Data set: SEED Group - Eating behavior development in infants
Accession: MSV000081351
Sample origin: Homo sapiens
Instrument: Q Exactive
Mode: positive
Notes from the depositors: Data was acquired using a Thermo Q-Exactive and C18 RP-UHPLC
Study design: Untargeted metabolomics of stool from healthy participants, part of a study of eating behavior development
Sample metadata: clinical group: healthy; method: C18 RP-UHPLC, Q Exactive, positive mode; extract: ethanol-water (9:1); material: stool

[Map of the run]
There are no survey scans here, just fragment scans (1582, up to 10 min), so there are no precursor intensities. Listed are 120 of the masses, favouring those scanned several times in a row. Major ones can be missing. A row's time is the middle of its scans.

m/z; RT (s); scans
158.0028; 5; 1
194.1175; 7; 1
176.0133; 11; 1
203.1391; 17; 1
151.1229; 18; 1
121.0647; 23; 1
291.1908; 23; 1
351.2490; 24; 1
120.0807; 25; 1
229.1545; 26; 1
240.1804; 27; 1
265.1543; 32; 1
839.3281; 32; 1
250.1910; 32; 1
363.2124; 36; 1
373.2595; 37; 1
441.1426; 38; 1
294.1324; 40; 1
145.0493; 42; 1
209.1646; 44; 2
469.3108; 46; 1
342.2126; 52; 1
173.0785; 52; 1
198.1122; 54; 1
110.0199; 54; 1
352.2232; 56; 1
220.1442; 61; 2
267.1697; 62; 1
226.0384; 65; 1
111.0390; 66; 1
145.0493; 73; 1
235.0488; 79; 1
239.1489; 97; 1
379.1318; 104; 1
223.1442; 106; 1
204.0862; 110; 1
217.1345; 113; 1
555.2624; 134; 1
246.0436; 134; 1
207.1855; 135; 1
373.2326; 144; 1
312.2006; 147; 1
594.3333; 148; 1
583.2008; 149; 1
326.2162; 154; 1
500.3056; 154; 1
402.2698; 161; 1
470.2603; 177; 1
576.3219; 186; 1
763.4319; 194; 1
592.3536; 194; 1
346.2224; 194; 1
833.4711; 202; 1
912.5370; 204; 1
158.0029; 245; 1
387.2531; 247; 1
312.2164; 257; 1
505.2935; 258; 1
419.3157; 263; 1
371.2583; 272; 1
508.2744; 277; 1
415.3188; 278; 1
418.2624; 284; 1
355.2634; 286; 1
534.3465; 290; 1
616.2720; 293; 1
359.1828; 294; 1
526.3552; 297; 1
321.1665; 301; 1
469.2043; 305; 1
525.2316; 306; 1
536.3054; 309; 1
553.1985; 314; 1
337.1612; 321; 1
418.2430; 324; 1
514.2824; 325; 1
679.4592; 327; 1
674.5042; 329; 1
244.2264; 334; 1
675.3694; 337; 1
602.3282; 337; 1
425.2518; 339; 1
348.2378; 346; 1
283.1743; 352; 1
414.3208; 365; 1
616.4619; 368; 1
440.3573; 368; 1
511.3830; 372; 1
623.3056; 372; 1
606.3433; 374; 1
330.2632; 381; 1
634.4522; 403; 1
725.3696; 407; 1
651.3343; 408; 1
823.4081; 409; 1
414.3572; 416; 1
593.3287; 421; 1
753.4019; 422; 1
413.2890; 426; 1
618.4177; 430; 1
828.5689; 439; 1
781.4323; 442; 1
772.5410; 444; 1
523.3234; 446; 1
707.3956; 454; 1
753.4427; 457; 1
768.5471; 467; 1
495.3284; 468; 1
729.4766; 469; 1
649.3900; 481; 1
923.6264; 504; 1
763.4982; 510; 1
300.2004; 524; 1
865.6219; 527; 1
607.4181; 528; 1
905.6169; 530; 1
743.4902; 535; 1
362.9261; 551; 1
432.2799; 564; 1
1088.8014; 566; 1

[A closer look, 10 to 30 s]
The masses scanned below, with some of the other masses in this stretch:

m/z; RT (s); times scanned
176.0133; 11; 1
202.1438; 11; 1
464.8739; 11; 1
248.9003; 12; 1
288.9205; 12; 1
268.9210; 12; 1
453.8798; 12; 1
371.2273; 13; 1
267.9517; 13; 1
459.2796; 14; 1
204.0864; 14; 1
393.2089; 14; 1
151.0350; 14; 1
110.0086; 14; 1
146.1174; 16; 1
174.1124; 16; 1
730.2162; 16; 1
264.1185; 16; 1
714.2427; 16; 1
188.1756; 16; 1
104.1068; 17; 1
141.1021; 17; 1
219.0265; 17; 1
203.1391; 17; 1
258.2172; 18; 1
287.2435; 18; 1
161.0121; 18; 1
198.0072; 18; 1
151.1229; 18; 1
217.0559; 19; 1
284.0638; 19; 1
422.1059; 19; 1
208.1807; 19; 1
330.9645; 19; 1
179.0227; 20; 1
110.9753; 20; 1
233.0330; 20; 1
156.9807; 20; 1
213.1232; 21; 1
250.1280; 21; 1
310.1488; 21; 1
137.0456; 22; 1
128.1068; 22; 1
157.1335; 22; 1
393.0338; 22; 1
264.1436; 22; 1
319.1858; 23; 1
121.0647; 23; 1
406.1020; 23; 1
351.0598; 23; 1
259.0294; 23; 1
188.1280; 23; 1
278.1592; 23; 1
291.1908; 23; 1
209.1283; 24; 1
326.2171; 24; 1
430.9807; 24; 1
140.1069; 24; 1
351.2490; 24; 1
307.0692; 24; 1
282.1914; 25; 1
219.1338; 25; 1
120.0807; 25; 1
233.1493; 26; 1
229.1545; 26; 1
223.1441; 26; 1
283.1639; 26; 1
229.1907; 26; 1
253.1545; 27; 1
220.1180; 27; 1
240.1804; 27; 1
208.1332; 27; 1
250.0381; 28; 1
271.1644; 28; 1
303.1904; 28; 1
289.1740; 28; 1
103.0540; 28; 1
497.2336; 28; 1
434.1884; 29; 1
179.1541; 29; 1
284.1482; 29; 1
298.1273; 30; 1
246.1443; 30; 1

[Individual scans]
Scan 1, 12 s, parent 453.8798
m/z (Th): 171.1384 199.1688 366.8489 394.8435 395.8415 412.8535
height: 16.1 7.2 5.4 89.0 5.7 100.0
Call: Reads as inorganic or metal-containing ion. Estimated probability 0.80.

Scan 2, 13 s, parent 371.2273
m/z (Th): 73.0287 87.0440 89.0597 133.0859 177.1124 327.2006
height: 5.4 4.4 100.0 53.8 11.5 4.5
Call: [M+H]+ of C16H34O9, probably Octaethylene glycol, OCCOCCOCCOCCOCCOCCOCCOCCO. Estimated probability 0.90.
Peak assignments: 73.0287 = C3H5O2+; 87.0440 = C4H7O2+; 89.0597 = C4H9O2+ (*CCOCCO); 177.1124 = C8H17O4+ (*CCOCCOCCOCCO); 327.2006 = C14H31O8+ loss of C2H4O
Structure candidates for C16H34O9 [M+H]+, most likely first: Octaethylene glycol, OCCOCCOCCOCCOCCOCCOCCOCCO 0.90; something else 0.10

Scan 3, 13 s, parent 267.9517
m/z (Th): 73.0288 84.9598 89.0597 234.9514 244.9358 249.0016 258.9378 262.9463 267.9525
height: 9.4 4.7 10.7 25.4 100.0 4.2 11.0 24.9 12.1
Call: Reads as inorganic or metal-containing ion. Estimated probability 0.80.

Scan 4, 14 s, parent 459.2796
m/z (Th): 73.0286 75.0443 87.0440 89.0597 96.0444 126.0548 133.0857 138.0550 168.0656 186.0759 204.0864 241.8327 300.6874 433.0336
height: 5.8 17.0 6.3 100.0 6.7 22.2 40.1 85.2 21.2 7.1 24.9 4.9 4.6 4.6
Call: [M+H]+ of C20H42O11, probably decaethylene glycol, OCCOCCOCCOCCOCCOCCOCCOCCOCCOCCO. This scan alone may not settle the call. Estimated probability 0.72.
Peak assignments: 73.0286 = C3H5O2+; 75.0443 = C3H7O2+; 87.0440 = C4H7O2+; 89.0597 = C4H9O2+ (*CCOCCO)
Structure candidates for C20H42O11 [M+H]+, most likely first: decaethylene glycol, OCCOCCOCCOCCOCCOCCOCCOCCOCCOCCO 0.72; something else 0.28

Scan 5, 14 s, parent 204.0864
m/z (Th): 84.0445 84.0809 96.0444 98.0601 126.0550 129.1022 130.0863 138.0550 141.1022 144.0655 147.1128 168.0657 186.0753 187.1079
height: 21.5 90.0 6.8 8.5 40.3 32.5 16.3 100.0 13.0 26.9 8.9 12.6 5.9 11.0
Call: [M+H-H2O]+ of C8H15NO6; a weak lead is N-acetylglucosamine, CC(=O)NC1C(O)OC(CO)C(O)C1O or something close to it. Estimated probability 0.61.
Peak assignments: 84.0445 = C4H6NO+; 84.0809 = C5H10N+; 96.0444 = C5H6NO+; 98.0601 = C5H8NO+; 126.0550 = C6H8NO2+ loss of C2H6O3; 130.0863 = C6H12NO2+ loss of C2H2O3; 138.0550 = C7H8NO2+; 144.0655 = C6H10NO3+ loss of C2H4O2; 168.0657 = C8H10NO3+ loss of 2 H2O; 186.0753 = C8H12NO4+ loss of H2O
Structure candidates, most likely first: N-acetylglucosamine, CC(=O)NC1C(O)OC(CO)C(O)C1O as [M+H-H2O]+ 0.37; CC1=NC2C(O1)OC(CO)C(O)C2O as [M+H]+ 0.07; N-Acetyl-D-Mannosamine, CC(=O)NC(C=O)C(O)C(O)C(O)CO as [M+H-H2O]+ 0.05; something else 0.51

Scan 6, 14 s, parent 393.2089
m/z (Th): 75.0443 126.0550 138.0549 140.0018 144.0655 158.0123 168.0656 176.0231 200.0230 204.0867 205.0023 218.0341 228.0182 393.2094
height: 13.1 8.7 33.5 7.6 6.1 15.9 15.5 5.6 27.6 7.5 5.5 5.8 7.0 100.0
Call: Comes out with scan 2, and the two masses fit one molecule, C16H34O9, as [M+H]+ there and [M+Na]+ here. So this ion is probably C16H34NaO9+.

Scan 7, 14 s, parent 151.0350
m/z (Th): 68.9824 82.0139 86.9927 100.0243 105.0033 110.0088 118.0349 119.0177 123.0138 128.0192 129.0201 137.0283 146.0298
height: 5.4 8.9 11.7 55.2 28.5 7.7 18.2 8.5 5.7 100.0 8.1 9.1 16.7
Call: Probably not a sample metabolite as such: magnesium adduct ion, MgC5H7N2O2+. Estimated probability 0.79.

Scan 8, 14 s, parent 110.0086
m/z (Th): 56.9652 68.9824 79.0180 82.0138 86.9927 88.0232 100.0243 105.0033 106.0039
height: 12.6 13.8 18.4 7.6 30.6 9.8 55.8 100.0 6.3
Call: Probably not a sample metabolite as such: magnesium adduct ion, MgC3H4NO2+. Estimated probability 0.82.

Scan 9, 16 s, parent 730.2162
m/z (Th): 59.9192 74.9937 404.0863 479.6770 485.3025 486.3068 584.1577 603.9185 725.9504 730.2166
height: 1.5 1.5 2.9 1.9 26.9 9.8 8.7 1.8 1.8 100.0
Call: Ion formula probably C26H45KNO20+. This scan alone may not settle the call.

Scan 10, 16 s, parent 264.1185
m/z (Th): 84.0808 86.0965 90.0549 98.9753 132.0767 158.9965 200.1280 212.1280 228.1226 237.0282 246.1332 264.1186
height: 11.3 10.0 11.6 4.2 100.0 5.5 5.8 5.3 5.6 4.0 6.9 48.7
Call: Ion formula probably C9H18N3O6+. Estimated probability 0.51.
Peak assignments: 84.0808 = C5H10N+; 86.0965 = C5H12N+; 90.0549 = C3H8NO2+; 132.0767 = C4H10N3O2+; 264.1186 = C9H18N3O6+ (precursor)

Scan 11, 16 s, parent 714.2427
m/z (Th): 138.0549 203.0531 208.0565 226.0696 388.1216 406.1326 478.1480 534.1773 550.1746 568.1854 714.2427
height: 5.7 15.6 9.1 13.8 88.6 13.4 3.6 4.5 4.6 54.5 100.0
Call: Likely formula C26H45NO20 ([M+Na]+, ion C26H45NNaO20+). Estimated probability 0.97.
Peak assignments: 138.0549 = C7H8NO2+; 203.0531 = C6H12NaO6+; 226.0696 = C8H13NNaO5+; 388.1216 = C14H23NNaO10+; 534.1773 = C20H33NNaO14+; 550.1746 = C20H33NNaO15+; 568.1854 = C20H35NNaO16+; 714.2427 = C26H45NNaO20+ (precursor)
Structure candidates for C26H45NO20 [M+Na]+, most likely first: beta-Galp-(1->4)-[alpha-Fucp-(1->3)]-GlcpNAc-(1->3)-Galp, CC(=O)NC1C(OC2C(O)C(O)OC(CO)C2O)OC(CO)C(OC2OC(CO)C(O)C(O)C2O)C1OC1OC(C)C(O)C(O)C1O 0.06; alpha-Fucp-(1->2)-Galp-(1->3)-GlcpNAc-(1->3)-Galp, CC(=O)NC1C(OC2C(O)C(O)OC(CO)C2O)OC(CO)C(O)C1OC1OC(CO)C(O)C(O)C1OC1OC(C)C(O)C(O)C1O 0.04; something else 0.90

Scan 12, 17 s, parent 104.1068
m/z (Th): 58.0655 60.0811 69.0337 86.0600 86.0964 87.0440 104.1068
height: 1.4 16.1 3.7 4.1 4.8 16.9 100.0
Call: Ion formula C5H14NO+; adduct and structure open.

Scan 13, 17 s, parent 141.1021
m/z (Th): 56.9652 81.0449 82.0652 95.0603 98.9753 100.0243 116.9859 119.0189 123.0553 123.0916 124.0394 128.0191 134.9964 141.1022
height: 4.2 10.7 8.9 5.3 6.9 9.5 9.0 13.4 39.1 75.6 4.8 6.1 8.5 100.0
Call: Likely formula C7H12N2O ([M+H]+, ion C7H13N2O+). This scan alone may not settle the call. Estimated probability 0.86.
Peak assignments: 81.0449 = C4H5N2+ loss of C3H8O; 82.0652 = C5H8N+ loss of C2H5NO; 95.0603 = C5H7N2+ loss of C2H6O; 123.0916 = C7H11N2+ loss of H2O; 141.1022 = C7H13N2O+ (precursor)

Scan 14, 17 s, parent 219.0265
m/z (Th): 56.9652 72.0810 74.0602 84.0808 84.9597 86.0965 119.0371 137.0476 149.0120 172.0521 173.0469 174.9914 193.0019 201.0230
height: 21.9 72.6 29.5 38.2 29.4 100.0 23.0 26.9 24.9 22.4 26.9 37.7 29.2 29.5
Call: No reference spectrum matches. Formula: undetermined. By mass alone: 74.0602 C3H8NO+.

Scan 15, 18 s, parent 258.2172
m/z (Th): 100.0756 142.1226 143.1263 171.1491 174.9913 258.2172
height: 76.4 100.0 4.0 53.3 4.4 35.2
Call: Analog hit: N1-Acetylspermidine | CC(=O)NCCCNCCCCN | [M+H]+ | delta +70.0419 | +C4H6O. Formula C13H27N3O2, [M+H]+. Treat the relationship as a lead only.
Peak assignments: 100.0756 = C5H10NO+; 142.1226 = C8H16NO+; 171.1491 = C9H19N2O+ loss of C4H9NO; 258.2172 = C13H28N3O2+ (precursor)

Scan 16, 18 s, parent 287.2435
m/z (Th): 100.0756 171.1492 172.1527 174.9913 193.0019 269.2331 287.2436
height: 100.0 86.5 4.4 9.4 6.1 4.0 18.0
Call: [M+H]+ of C14H30N4O2, probably N1,N12-Diacetylspermine, CC(=O)NCCCNCCCCNCCCNC(C)=O. Estimated probability 0.72.
Peak assignments: 100.0756 = C5H10NO+ (*CCCNC(C)=O); 171.1492 = C9H19N2O+ (*CCCCNCCCNC(C)=O); 269.2331 = C14H29N4O+ loss of H2O; 287.2436 = C14H31N4O2+ (precursor)
Structure candidates for C14H30N4O2 [M+H]+, most likely first: N1,N12-Diacetylspermine, CC(=O)NCCCNCCCCNCCCNC(C)=O 0.72; something else 0.28

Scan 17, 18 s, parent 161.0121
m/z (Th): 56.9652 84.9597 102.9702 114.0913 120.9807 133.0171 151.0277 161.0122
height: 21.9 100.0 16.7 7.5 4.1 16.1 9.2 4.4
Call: Probably not a sample metabolite as such: calcium adduct ion, CaC4H9O4+. Estimated probability 0.79.

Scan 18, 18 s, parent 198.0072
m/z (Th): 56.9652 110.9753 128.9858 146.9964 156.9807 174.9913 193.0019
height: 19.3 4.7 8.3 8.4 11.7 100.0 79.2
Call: Probably not a sample metabolite as such: calcium adduct ion, CaC6H8NO4+. Estimated probability 0.94.

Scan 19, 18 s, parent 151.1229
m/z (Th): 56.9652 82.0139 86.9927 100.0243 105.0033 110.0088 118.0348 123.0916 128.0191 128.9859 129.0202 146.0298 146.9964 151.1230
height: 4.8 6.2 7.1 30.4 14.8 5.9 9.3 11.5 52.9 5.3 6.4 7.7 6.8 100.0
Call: Ion formula probably C9H15N2+. The call may need more than this one scan.

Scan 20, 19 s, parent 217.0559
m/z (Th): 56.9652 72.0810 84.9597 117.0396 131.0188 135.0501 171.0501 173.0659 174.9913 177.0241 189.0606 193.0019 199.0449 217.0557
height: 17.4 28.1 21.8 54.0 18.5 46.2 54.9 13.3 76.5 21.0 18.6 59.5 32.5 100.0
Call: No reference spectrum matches. Formula: undetermined. Losses from the precursor: H2O to 199.0449, CO to 189.0606, CO2 to 173.0659, CH2O2 to 171.0501.

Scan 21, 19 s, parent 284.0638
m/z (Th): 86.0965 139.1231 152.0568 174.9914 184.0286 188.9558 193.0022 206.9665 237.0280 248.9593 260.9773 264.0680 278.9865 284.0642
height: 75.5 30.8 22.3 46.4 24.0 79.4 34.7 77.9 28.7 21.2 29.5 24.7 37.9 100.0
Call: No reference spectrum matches. Formula: undetermined.

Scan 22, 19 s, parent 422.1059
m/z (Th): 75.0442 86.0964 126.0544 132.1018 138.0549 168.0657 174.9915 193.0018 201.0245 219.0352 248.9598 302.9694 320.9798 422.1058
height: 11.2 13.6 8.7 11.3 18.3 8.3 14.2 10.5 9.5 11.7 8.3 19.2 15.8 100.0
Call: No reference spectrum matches. Formula: undetermined. By mass alone: 168.0657 C8H10NO3+, 138.0549 C7H8NO2+, 132.1018 C6H14NO2+, 86.0964 C5H12N+, 75.0442 C3H7O2+. Commonly read as 86.0964 (leucine or isoleucine immonium), though other structures fit.

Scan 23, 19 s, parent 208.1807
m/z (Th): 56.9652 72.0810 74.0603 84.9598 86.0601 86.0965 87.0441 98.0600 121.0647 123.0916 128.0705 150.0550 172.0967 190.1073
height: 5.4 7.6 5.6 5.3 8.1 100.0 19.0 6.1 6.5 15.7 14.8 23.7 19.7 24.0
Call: Likely formula C12H21N3 ([M+H]+, ion C12H22N3+). Estimated probability 0.79.
Peak assignments: 72.0810 = C4H10N+; 86.0965 = C5H12N+; 123.0916 = C7H11N2+ loss of C5H11N

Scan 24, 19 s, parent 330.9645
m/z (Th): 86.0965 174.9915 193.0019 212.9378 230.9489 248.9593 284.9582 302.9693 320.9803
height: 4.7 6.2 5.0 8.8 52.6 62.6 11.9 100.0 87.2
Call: Reads as inorganic or metal-containing ion. Estimated probability 0.65.

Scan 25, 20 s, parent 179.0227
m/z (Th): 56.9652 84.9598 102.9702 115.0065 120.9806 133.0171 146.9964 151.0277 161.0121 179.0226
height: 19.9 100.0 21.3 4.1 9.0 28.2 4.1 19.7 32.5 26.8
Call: Probably not a sample metabolite as such: calcium adduct ion, CaC4H11O5+. Estimated probability 0.89.

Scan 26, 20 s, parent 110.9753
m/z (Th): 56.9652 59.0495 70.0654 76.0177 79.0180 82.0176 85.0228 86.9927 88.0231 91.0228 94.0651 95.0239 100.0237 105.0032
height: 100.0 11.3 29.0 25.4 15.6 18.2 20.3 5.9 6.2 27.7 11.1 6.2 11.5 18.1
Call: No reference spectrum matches. Formula: undetermined.

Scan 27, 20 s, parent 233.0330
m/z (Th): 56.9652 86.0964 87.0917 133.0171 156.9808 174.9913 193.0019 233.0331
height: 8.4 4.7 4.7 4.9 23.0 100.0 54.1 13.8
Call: Reads as metal adduct ion. Estimated probability 0.55.

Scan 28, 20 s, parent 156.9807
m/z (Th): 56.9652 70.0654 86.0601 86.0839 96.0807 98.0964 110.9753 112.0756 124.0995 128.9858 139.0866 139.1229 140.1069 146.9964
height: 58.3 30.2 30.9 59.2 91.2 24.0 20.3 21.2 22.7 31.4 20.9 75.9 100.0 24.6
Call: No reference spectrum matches. Formula: undetermined. Losses from the precursor: CO to 128.9858, CH2O2 to 110.9753.

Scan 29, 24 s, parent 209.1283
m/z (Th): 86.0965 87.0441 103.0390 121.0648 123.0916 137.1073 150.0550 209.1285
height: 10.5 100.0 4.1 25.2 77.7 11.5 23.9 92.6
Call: Ion formula C11H17N2O2+; adduct and structure open. Estimated probability 0.99.
Peak assignments: 86.0965 = C5H12N+; 87.0441 = C4H7O2+; 121.0648 = C8H9O+ loss of C3H8N2O; 123.0916 = C7H11N2+ loss of C4H6O2; 137.1073 = C8H13N2+ loss of C3H4O2; 150.0550 = C8H8NO2+ loss of C3H9N; 209.1285 = C11H17N2O2+ (precursor)
Structure candidates for C11H17N2O2 [M]+, most likely first: CC(=O)OCC[n+]1ccc(N(C)C)cc1 (in silico) 0.13; CN(C)c1cc[n+](CCCC(=O)O)cc1 (in silico) 0.03; something else 0.84

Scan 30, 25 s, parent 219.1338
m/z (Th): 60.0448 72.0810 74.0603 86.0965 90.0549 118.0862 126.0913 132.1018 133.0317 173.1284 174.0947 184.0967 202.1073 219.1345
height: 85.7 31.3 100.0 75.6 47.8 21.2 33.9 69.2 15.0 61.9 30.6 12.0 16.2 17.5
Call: Likely formula C9H18N2O4 ([M+H]+, ion C9H19N2O4+). Estimated probability 0.95. Likely class: Carboxylic acids and derivatives.
Peak assignments: 60.0448 = C2H6NO+; 72.0810 = C4H10N+; 74.0603 = C3H8NO+; 86.0965 = C5H12N+; 90.0549 = C3H8NO2+; 118.0862 = C5H12NO2+; 126.0913 = C7H12NO+ loss of C2H7NO3; 132.1018 = C6H14NO2+ loss of C3H5NO2; 173.1284 = C8H17N2O2+ loss of CH2O2; 184.0967 = C9H14NO3+ loss of H2O + NH3; 202.1073 = C9H16NO4+ loss of NH3; 219.1345 = C9H19N2O4+ (precursor)

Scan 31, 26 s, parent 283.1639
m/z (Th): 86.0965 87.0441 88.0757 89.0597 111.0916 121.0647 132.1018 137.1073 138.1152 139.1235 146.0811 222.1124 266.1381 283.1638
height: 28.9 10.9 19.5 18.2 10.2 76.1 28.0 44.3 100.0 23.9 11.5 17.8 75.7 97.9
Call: Precursor ion composition C14H23N2O4+; no structure assigned.
Peak assignments: 86.0965 = C5H12N+; 87.0441 = C4H7O2+; 88.0757 = C4H10NO+; 111.0916 = C6H11N2+; 121.0647 = C8H9O+; 132.1018 = C6H14NO2+; 137.1073 = C8H13N2+; 139.1235 = C8H15N2+; 146.0811 = C6H12NO3+; 222.1124 = C12H16NO3+ loss of C2H7NO; 266.1381 = C14H20NO4+ loss of NH3; 283.1638 = C14H23N2O4+ (precursor)

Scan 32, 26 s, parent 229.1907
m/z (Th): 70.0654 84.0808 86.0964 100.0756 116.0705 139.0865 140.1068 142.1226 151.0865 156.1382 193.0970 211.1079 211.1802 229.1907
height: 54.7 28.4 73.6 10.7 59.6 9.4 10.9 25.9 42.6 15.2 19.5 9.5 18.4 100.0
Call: Likely formula C12H24N2O2 ([M+H]+, ion C12H25N2O2+). Estimated probability 0.91.
Peak assignments: 70.0654 = C4H8N+; 84.0808 = C5H10N+; 86.0964 = C5H12N+; 100.0756 = C5H10NO+; 116.0705 = C5H10NO2+; 140.1068 = C8H14NO+ loss of C4H11NO; 142.1226 = C8H16NO+ loss of C4H9NO; 156.1382 = C9H18NO+ loss of C3H7NO; 211.1802 = C12H23N2O+ loss of H2O; 229.1907 = C12H25N2O2+ (precursor)
Structure candidates for C12H24N2O2 [M+H]+, most likely first: N-[5-(propanoylamino)pentyl]butanamide, CCCC(=O)NCCCCCNC(=O)CC 0.23; something else 0.77

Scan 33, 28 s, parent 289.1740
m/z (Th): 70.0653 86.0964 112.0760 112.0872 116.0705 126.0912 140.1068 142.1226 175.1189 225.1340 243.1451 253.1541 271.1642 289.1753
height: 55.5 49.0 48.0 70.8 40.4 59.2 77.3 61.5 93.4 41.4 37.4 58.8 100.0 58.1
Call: Likely formula C13H24N2O5 ([M+H]+, ion C13H25N2O5+). This scan alone may not settle the call. Estimated probability 0.81.
Peak assignments: 70.0653 = C4H8N+; 86.0964 = C5H12N+; 112.0760 = C6H10NO+; 116.0705 = C5H10NO2+; 126.0912 = C7H12NO+; 140.1068 = C8H14NO+; 142.1226 = C8H16NO+; 253.1541 = C13H21N2O3+ loss of 2 H2O; 271.1642 = C13H23N2O4+ loss of H2O; 289.1753 = C13H25N2O5+ (precursor)

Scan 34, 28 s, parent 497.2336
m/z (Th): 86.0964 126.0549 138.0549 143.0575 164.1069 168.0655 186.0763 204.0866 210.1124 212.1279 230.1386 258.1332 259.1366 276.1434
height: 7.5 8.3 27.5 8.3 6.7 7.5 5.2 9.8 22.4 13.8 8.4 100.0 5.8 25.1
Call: Likely formula C20H36N2O12 ([M+H]+, ion C20H37N2O12+). Estimated probability 0.97. Likely class: Organooxygen compounds.
Peak assignments: 86.0964 = C5H12N+; 126.0549 = C6H8NO2+; 138.0549 = C7H8NO2+; 164.1069 = C10H14NO+; 168.0655 = C8H10NO3+; 186.0763 = C8H12NO4+; 204.0866 = C8H14NO5+; 210.1124 = C11H16NO3+; 212.1279 = C11H18NO3+; 230.1386 = C11H20NO4+; 258.1332 = C12H20NO5+; 276.1434 = C12H22NO6+

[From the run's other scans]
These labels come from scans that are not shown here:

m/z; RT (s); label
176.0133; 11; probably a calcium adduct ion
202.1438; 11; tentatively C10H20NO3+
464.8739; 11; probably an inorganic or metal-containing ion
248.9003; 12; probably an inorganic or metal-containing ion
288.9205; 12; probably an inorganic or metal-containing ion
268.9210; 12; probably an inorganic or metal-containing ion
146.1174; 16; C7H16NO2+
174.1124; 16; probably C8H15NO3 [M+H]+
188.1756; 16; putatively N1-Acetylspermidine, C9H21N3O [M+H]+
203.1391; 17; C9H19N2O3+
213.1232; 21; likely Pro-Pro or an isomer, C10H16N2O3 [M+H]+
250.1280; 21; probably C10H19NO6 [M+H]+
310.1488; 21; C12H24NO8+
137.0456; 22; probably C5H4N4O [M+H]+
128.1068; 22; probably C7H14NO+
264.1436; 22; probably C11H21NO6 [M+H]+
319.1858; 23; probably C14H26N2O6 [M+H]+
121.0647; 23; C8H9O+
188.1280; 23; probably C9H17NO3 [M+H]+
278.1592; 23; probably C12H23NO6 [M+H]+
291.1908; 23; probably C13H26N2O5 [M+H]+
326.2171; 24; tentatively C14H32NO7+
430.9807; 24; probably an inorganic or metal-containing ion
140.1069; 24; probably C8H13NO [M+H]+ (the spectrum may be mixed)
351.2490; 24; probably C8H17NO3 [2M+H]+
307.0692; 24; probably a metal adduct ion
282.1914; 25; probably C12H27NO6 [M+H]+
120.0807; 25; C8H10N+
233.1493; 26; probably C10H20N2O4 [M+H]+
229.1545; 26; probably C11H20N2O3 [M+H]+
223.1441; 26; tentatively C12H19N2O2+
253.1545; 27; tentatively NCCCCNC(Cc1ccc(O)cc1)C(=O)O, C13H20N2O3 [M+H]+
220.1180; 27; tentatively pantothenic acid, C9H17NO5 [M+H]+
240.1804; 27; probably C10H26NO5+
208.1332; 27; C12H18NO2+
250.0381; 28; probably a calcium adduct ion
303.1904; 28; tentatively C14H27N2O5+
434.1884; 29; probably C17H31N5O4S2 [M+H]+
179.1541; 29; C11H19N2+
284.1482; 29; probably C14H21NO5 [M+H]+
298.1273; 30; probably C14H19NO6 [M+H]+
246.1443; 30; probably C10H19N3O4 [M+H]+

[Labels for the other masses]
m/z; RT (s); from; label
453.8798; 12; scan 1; probably an inorganic or metal-containing ion
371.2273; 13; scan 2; likely Octaethylene glycol, C16H34O9 [M+H]+, usually a lab contaminant
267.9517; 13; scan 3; probably an inorganic or metal-containing ion
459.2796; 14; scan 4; likely decaethylene glycol, C20H42O11 [M+H]+, usually a lab contaminant
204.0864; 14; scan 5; tentatively N-acetylglucosamine or an isomer, C8H15NO6 [M+H-H2O]+
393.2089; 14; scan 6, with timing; probably [M+Na]+ of the molecule that gives 371.2273 (likely Octaethylene glycol), usually a lab contaminant
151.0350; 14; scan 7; probably a magnesium adduct ion
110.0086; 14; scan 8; probably a magnesium adduct ion
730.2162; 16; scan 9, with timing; probably [M+K]+ of the molecule that gives 714.2427 (C26H45NO20)
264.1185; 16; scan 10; tentatively C9H18N3O6+
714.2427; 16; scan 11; probably C26H45NO20 [M+Na]+
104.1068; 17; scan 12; probably C5H14NO+
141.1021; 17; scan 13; probably C7H12N2O [M+H]+
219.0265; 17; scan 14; not assigned
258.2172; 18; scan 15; probably C13H27N3O2 [M+H]+
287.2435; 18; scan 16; likely N1,N12-Diacetylspermine, C14H30N4O2 [M+H]+
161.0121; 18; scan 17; probably a calcium adduct ion
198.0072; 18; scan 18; probably a calcium adduct ion
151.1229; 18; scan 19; tentatively C9H15N2+
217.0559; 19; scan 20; not assigned
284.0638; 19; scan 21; not assigned
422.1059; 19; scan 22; not assigned
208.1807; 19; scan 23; probably C12H21N3 [M+H]+
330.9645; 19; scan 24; probably an inorganic or metal-containing ion
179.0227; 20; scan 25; probably a calcium adduct ion
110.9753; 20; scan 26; not assigned
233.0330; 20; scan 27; probably a metal adduct ion
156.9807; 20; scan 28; not assigned
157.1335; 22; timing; probably [M+NH4]+ of the molecule that gives 140.1069 (C8H13NO)
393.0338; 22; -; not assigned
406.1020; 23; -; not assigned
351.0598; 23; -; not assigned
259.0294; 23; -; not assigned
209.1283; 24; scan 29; C11H17N2O2+
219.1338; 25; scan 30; probably C9H18N2O4 [M+H]+
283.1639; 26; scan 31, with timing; probably [M+H-2H2O]+ of the molecule that gives 319.1858 (C14H26N2O6)
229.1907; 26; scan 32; probably C12H24N2O2 [M+H]+
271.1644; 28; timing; probably [M+H-H2O]+ of the molecule that gives 289.1740 (C13H24N2O5)
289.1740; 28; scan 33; probably C13H24N2O5 [M+H]+
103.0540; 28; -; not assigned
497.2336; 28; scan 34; probably C20H36N2O12 [M+H]+

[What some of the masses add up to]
- At 13 s, 2 masses probably come from one molecule, likely Octaethylene glycol (C16H34O9), usually a lab contaminant: 371.2273 [M+H]+ and 393.2089 [M+Na]+.
- At 16 s, 2 masses probably come from one molecule, C26H45NO20: 714.2427 [M+Na]+ and 730.2162 [M+K]+.
- At 23 s, 2 masses probably come from one molecule, C14H26N2O6: 319.1858 [M+H]+ and 283.1639 [M+H-2H2O]+.
- At 24 s, 2 masses probably come from one molecule, C8H13NO: 140.1069 [M+H]+ and 157.1335 [M+NH4]+.
- At 28 s, 2 masses probably come from one molecule, C13H24N2O5: 289.1740 [M+H]+ and 271.1644 [M+H-H2O]+.